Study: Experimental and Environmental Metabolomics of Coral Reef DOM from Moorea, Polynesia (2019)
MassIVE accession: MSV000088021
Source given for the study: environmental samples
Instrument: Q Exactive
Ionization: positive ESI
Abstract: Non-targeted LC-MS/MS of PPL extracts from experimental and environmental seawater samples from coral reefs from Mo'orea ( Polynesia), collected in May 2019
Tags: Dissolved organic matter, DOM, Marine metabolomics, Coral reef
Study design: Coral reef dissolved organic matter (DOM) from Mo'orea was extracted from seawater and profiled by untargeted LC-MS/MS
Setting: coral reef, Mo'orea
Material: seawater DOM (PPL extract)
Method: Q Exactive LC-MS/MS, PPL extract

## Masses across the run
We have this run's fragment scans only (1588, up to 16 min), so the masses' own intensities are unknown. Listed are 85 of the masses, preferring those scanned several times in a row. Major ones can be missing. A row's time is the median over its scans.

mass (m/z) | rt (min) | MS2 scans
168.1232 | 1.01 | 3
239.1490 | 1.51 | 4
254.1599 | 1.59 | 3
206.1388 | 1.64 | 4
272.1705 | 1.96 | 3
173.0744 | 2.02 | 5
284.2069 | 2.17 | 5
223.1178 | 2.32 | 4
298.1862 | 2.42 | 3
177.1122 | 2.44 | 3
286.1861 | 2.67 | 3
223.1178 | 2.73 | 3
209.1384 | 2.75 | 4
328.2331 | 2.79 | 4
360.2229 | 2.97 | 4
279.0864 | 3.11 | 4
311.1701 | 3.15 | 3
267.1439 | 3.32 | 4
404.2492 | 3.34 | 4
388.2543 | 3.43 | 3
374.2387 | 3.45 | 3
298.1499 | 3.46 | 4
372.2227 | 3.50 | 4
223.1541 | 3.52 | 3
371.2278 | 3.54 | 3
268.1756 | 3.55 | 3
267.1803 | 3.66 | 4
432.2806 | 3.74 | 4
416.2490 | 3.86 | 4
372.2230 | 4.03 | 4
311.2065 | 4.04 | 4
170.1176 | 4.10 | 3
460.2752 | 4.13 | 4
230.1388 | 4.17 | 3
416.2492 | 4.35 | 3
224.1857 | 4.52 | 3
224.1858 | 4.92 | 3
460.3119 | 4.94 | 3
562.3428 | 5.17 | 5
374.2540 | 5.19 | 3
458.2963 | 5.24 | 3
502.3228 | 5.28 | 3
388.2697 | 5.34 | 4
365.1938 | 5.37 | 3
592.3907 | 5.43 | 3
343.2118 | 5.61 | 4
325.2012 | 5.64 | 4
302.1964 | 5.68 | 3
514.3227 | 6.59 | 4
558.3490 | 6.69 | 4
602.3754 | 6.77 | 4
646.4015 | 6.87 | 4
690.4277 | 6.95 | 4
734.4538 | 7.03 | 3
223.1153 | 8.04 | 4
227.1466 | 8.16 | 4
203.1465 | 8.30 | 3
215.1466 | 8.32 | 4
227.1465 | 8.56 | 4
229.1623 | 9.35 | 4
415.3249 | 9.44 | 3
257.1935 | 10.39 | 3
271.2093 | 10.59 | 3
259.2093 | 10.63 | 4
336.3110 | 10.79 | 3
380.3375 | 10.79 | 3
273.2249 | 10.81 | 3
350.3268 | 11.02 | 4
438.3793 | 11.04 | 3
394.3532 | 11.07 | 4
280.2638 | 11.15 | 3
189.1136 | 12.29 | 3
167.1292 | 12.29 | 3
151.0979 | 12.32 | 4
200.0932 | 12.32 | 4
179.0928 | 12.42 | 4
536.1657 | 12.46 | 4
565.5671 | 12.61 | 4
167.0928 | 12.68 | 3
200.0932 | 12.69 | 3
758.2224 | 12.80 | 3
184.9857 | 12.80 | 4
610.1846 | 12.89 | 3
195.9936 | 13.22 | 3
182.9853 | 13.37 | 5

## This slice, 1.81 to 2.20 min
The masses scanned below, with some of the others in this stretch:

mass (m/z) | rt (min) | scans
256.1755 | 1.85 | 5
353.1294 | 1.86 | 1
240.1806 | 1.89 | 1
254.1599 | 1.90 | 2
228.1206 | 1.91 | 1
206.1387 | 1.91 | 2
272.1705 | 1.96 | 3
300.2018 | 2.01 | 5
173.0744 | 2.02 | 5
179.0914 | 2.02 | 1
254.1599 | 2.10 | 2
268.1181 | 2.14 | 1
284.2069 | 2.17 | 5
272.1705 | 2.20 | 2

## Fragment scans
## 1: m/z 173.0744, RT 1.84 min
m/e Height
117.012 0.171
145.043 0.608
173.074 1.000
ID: C7H13N2OS+; most likely C7H12N2OS as [M+H]+. No structure assigned. Confidence 0.95.
Annotated peaks: m/z 173.074 C7H13N2OS+ (precursor); m/z 145.043 C5H9N2OS+ loss of C2H4; m/z 117.012 C3H5N2OS+ loss of C4H8

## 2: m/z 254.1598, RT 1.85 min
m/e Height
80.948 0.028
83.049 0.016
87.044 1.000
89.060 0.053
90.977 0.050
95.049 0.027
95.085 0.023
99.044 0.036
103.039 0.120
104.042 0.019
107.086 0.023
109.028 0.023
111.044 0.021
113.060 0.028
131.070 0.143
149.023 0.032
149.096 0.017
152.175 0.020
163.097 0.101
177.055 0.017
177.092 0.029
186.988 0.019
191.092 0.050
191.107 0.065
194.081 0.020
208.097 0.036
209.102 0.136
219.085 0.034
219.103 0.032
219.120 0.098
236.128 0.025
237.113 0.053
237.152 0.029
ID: C10H24NO6+; most likely C10H20O6 as [M+NH4]+. No structure assigned. This scan alone may not settle the call. Confidence 0.92.
Annotated peaks: m/z 209.102 C8H17O6+ loss of C2H7N; m/z 191.092 C8H15O5+; m/z 163.097 C7H15O4+ loss of C3H9NO2; m/z 131.070 C6H11O3+; m/z 103.039 C4H7O3+; m/z 89.060 C4H9O2+; m/z 87.044 C4H7O2+
Candidates for C10H20O6 [M+NH4]+, with the chance of each: 0.05 1,4,7,10,13-pentaoxacyclopentadecan-2-ol, OC1COCCOCCOCCOCCO1; 0.03 methyl 3-[2-[2-(2-hydroxyethoxy)ethoxy]ethoxy]propanoate, COC(=O)CCOCCOCCOCCO; 0.03 2-[2-[2-(2-hydroxyethoxy)ethoxy]ethoxy]ethyl acetate, CC(=O)OCCOCCOCCOCCO (in silico); 0.89 none of these

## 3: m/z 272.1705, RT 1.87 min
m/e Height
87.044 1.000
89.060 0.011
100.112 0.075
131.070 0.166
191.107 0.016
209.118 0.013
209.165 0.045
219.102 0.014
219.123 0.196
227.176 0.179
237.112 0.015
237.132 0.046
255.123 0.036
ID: C10H26NO7+; most likely C10H22O7 as [M+NH4]+. No structure assigned. Confidence 0.81.
Annotated peaks: m/z 219.123 C10H19O5+ loss of 2 H2O + NH3; m/z 131.070 C6H11O3+; m/z 87.044 C4H7O2+

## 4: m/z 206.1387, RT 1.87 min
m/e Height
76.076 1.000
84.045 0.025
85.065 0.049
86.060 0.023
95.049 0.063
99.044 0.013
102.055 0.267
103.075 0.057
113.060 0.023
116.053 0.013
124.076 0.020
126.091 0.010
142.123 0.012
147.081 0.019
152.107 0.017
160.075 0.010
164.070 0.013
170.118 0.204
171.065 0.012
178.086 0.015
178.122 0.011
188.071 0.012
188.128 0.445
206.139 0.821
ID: [M+H]+ of Dexpanthenol (C9H19NO4); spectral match. CC(C)(CO)C(O)C(=O)NCCCO.
Annotated peaks: m/z 206.139 C9H20NO4+ (precursor); m/z 188.128 C9H18NO3+ loss of H2O; m/z 170.118 C9H16NO2+ loss of 2 H2O; m/z 152.107 C9H14NO+ loss of 3 H2O; m/z 142.123 C8H16NO+ loss of CH2O2 + H2O; m/z 124.076 C7H10NO+; m/z 113.060 C6H9O2+; m/z 103.075 C5H11O2+ (piece *C(O)C(C)(C)CO); m/z 102.055 C4H8NO2+ (piece *C(=O)NCCCO); m/z 95.049 C6H7O+; m/z 86.060 C4H8NO+; m/z 85.065 C5H9O+; m/z 84.045 C4H6NO+; m/z 76.076 C3H10NO+

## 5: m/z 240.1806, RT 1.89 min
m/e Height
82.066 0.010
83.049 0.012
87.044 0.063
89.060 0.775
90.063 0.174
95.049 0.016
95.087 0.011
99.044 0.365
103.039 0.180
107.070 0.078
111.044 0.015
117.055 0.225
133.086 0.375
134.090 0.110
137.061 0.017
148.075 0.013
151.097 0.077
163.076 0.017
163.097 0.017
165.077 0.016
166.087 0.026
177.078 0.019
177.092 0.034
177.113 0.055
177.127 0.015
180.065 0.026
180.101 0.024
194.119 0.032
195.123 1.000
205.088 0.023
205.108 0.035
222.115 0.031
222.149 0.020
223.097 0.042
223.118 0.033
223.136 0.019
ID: C10H26NO5+; most likely C10H22O5 as [M+NH4]+. No structure assigned. Confidence 0.90. Class: Organooxygen compounds.
Annotated peaks: m/z 195.123 C8H19O5+ loss of C2H7N; m/z 177.113 C8H17O4+; m/z 151.097 C6H15O4+ loss of C4H11NO; m/z 117.055 C5H9O3+; m/z 107.070 C4H11O3+; m/z 103.039 C4H7O3+; m/z 99.044 C5H7O2+; m/z 89.060 C4H9O2+; m/z 87.044 C4H7O2+
Candidates for C10H22O5 [M+NH4]+, with the chance of each: 0.43 3,6,9,12-Tetraoxatetradecan-1-ol, CCOCCOCCOCCOCCO; 0.57 none of these

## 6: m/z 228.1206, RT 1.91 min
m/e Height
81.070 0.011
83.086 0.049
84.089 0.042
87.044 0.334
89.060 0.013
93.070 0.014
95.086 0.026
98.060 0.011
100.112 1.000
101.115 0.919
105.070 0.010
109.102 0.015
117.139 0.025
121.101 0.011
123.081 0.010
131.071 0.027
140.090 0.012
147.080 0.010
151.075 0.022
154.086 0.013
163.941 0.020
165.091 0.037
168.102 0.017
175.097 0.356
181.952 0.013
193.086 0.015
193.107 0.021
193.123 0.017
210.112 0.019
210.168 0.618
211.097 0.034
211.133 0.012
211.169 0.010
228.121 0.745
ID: Comes out with scan 4, and the two masses fit one molecule, C9H19NO4, as [M+H]+ there and [M+Na]+ here. Tentatively Dexpanthenol, CC(C)(CO)C(O)C(=O)NCCCO or a related isomer (C9H19NO4, [M+Na]+). This ion alone may not settle the call. Confidence 0.64.
Annotated peaks: m/z 228.121 C9H19NNaO4+ (precursor); m/z 175.097 C8H15O4+ loss of CH4NNa; m/z 100.112 C6H14N+; m/z 87.044 C4H7O2+; m/z 83.086 C6H11+

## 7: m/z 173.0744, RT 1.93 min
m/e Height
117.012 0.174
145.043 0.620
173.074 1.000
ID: C7H13N2OS+; most likely C7H12N2OS as [M+H]+. No structure assigned. Confidence 0.95.
Annotated peaks: m/z 173.074 C7H13N2OS+ (precursor); m/z 145.043 C5H9N2OS+ loss of C2H4; m/z 117.012 C3H5N2OS+ loss of C4H8

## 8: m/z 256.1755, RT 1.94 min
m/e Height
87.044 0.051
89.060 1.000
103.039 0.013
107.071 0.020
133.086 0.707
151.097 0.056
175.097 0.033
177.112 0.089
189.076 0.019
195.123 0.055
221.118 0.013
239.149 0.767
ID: [M+NH4]+ of C10H22O6: pentaethylene glycol, OCCOCCOCCOCCOCCO. Confidence 0.91.
Annotated peaks: m/z 239.149 C10H23O6+ loss of NH3; m/z 195.123 C8H19O5+ (piece *OCCOCCOCCOCCO); m/z 177.112 C8H17O4+ (piece *CCOCCOCCOCCO); m/z 151.097 C6H15O4+ (piece *OCCOCCOCCO); m/z 89.060 C4H9O2+ (piece *CCOCCO); m/z 87.044 C4H7O2+
Candidates for C10H22O6 [M+NH4]+, with the chance of each: 0.91 pentaethylene glycol, OCCOCCOCCOCCOCCO; 0.09 none of these

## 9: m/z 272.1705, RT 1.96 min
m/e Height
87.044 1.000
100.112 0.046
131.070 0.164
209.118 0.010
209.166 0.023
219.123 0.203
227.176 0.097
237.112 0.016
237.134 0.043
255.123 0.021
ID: C10H26NO7+; most likely C10H22O7 as [M+NH4]+. No structure assigned. Confidence 0.82.
Annotated peaks: m/z 237.134 C10H21O6+ loss of H2O + NH3; m/z 219.123 C10H19O5+ loss of 2 H2O + NH3; m/z 131.070 C6H11O3+; m/z 87.044 C4H7O2+

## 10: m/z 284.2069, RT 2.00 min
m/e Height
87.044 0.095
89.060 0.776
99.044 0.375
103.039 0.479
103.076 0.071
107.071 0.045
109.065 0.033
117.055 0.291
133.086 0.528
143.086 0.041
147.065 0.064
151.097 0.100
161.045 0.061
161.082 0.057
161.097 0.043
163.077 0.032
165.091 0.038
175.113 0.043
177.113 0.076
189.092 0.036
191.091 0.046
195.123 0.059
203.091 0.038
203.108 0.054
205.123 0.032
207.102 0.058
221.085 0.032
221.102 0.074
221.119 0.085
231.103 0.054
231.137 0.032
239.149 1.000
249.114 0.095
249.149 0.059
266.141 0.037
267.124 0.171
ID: C12H30NO6+; most likely C12H26O6 as [M+NH4]+. No structure assigned. Confidence 0.86.
Annotated peaks: m/z 239.149 C10H23O6+ loss of C2H7N; m/z 195.123 C8H19O5+ loss of C4H11NO; m/z 151.097 C6H15O4+; m/z 147.065 C6H11O4+; m/z 143.086 C11H11+; m/z 117.055 C5H9O3+; m/z 107.071 C4H11O3+; m/z 103.076 C5H11O2+; m/z 103.039 C4H7O3+; m/z 99.044 C5H7O2+; m/z 89.060 C4H9O2+; m/z 87.044 C4H7O2+

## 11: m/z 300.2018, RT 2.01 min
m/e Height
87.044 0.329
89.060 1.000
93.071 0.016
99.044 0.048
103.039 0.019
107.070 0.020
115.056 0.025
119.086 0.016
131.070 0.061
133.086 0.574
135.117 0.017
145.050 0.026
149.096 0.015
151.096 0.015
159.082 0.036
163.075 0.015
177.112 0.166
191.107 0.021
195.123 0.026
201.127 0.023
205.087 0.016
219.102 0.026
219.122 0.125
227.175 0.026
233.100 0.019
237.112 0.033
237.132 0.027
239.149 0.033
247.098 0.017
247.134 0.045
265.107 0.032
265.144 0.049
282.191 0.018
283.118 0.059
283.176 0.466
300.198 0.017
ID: [M+NH4]+ of C12H26O7: Hexaethylene glycol, OCCOCCOCCOCCOCCOCCO. Confidence 0.91. Class: Organooxygen compounds.
Annotated peaks: m/z 283.176 C12H27O7+ loss of NH3; m/z 131.070 C6H11O3+; m/z 99.044 C5H7O2+; m/z 89.060 C4H9O2+ (piece *CCOCCO); m/z 87.044 C4H7O2+
Candidates for C12H26O7 [M+NH4]+, with the chance of each: 0.91 Hexaethylene glycol, OCCOCCOCCOCCOCCOCCO; 0.09 none of these

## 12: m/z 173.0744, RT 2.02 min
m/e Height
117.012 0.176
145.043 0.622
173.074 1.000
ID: C7H13N2OS+; most likely C7H12N2OS as [M+H]+. No structure assigned. Confidence 0.95.
Annotated peaks: m/z 173.074 C7H13N2OS+ (precursor); m/z 145.043 C5H9N2OS+ loss of C2H4; m/z 117.012 C3H5N2OS+ loss of C4H8

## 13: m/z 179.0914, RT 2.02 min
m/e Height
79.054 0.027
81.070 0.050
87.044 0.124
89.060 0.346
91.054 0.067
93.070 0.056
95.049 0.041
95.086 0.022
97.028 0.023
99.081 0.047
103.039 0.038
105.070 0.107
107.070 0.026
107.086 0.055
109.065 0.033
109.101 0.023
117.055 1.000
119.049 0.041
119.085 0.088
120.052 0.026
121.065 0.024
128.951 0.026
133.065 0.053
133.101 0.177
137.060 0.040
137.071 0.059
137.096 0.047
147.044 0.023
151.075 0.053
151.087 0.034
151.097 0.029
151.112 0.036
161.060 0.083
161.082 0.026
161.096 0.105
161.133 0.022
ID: C7H15O5+; most likely C7H14O5 as [M+H]+. No structure assigned. Confidence 0.99.
Annotated peaks: m/z 117.055 C5H9O3+ loss of C2H6O2; m/z 99.081 C6H11O+ loss of CH4O4; m/z 95.049 C6H7O+; m/z 89.060 C4H9O2+ loss of C3H6O3; m/z 87.044 C4H7O2+ loss of C3H8O3; m/z 81.070 C6H9+

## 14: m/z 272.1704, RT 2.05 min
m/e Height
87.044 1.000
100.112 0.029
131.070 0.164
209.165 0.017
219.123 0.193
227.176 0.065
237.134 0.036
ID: C10H26NO7+; most likely C10H22O7 as [M+NH4]+. No structure assigned. Confidence 0.83.
Annotated peaks: m/z 219.123 C10H19O5+ loss of 2 H2O + NH3; m/z 131.070 C6H11O3+; m/z 87.044 C4H7O2+

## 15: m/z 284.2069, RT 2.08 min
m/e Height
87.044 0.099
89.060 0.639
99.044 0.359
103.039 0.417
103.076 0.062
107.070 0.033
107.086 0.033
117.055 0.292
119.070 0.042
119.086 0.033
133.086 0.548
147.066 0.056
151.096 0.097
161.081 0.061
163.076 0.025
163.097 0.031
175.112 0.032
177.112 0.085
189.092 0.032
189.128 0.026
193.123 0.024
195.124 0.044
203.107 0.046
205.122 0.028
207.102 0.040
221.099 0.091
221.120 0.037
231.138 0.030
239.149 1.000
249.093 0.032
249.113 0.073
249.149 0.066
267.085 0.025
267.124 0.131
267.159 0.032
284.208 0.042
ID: C12H30NO6+; most likely C12H26O6 as [M+NH4]+. No structure assigned. Confidence 0.81.
Annotated peaks: m/z 284.208 C12H30NO6+ (precursor); m/z 239.149 C10H23O6+ loss of C2H7N; m/z 151.096 C6H15O4+; m/z 147.066 C6H11O4+; m/z 119.070 C5H11O3+; m/z 117.055 C5H9O3+; m/z 103.076 C5H11O2+; m/z 103.039 C4H7O3+; m/z 99.044 C5H7O2+; m/z 89.060 C4H9O2+; m/z 87.044 C4H7O2+

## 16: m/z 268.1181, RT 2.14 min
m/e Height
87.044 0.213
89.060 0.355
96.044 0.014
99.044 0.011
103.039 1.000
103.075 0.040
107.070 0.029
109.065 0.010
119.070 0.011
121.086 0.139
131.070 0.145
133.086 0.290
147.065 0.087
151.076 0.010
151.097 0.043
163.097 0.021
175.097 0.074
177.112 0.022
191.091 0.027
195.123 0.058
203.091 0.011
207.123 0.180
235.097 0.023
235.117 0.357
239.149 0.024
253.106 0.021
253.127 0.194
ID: Small ions: 147.065 C6H11O4+, 131.070 C6H11O3+, 121.086 C5H13O3+, 103.039 C4H7O3+, 89.060 C4H9O2+, 87.044 C4H7O2+. Possible markers: 89.060 (polyethylene glycol unit).

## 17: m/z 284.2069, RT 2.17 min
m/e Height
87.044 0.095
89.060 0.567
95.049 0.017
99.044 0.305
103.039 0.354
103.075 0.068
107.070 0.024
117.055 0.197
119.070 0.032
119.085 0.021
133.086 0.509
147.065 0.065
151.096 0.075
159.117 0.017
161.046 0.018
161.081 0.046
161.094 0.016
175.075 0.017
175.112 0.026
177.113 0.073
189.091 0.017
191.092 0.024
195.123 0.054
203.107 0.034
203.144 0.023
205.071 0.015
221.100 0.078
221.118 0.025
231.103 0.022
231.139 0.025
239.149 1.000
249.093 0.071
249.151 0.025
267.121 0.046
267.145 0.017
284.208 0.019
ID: C12H30NO6+; most likely C12H26O6 as [M+NH4]+. No structure assigned. Confidence 0.82.
Annotated peaks: m/z 284.208 C12H30NO6+ (precursor); m/z 239.149 C10H23O6+ loss of C2H7N; m/z 195.123 C8H19O5+ loss of C4H11NO; m/z 151.096 C6H15O4+; m/z 147.065 C6H11O4+; m/z 117.055 C5H9O3+; m/z 103.075 C5H11O2+; m/z 103.039 C4H7O3+; m/z 99.044 C5H7O2+; m/z 89.060 C4H9O2+; m/z 87.044 C4H7O2+

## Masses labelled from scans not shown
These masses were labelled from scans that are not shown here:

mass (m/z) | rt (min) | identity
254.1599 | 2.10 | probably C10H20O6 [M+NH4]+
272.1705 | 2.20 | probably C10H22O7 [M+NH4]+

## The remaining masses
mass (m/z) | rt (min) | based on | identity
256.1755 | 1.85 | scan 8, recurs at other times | pentaethylene glycol, C10H22O6 [M+NH4]+, usually a lab contaminant (perhaps background, or a peak's tail)
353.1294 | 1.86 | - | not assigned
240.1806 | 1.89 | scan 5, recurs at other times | probably C10H22O5 [M+NH4]+ (perhaps background, or a peak's tail)
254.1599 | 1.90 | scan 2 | probably C10H20O6 [M+NH4]+
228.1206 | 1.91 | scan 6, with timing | probably [M+Na]+ of the molecule that gives 206.1387 (putatively Dexpanthenol)
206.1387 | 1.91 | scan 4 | putatively Dexpanthenol, C9H19NO4 [M+H]+
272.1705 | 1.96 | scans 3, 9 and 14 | probably C10H22O7 [M+NH4]+
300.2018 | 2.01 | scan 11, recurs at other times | Hexaethylene glycol, C12H26O7 [M+NH4]+, usually a lab contaminant (perhaps background, or a peak's tail)
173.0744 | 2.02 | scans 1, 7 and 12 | probably C7H12N2OS [M+H]+
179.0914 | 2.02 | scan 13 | probably C7H14O5 [M+H]+, in a PEG-type series, so probably a contaminant
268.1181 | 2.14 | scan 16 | not assigned
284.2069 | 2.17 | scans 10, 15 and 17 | probably C12H26O6 [M+NH4]+

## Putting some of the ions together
- At 1.91 min, 2 masses probably come from one molecule, putatively Dexpanthenol (C9H19NO4): 206.1387 [M+H]+ and 228.1206 [M+Na]+.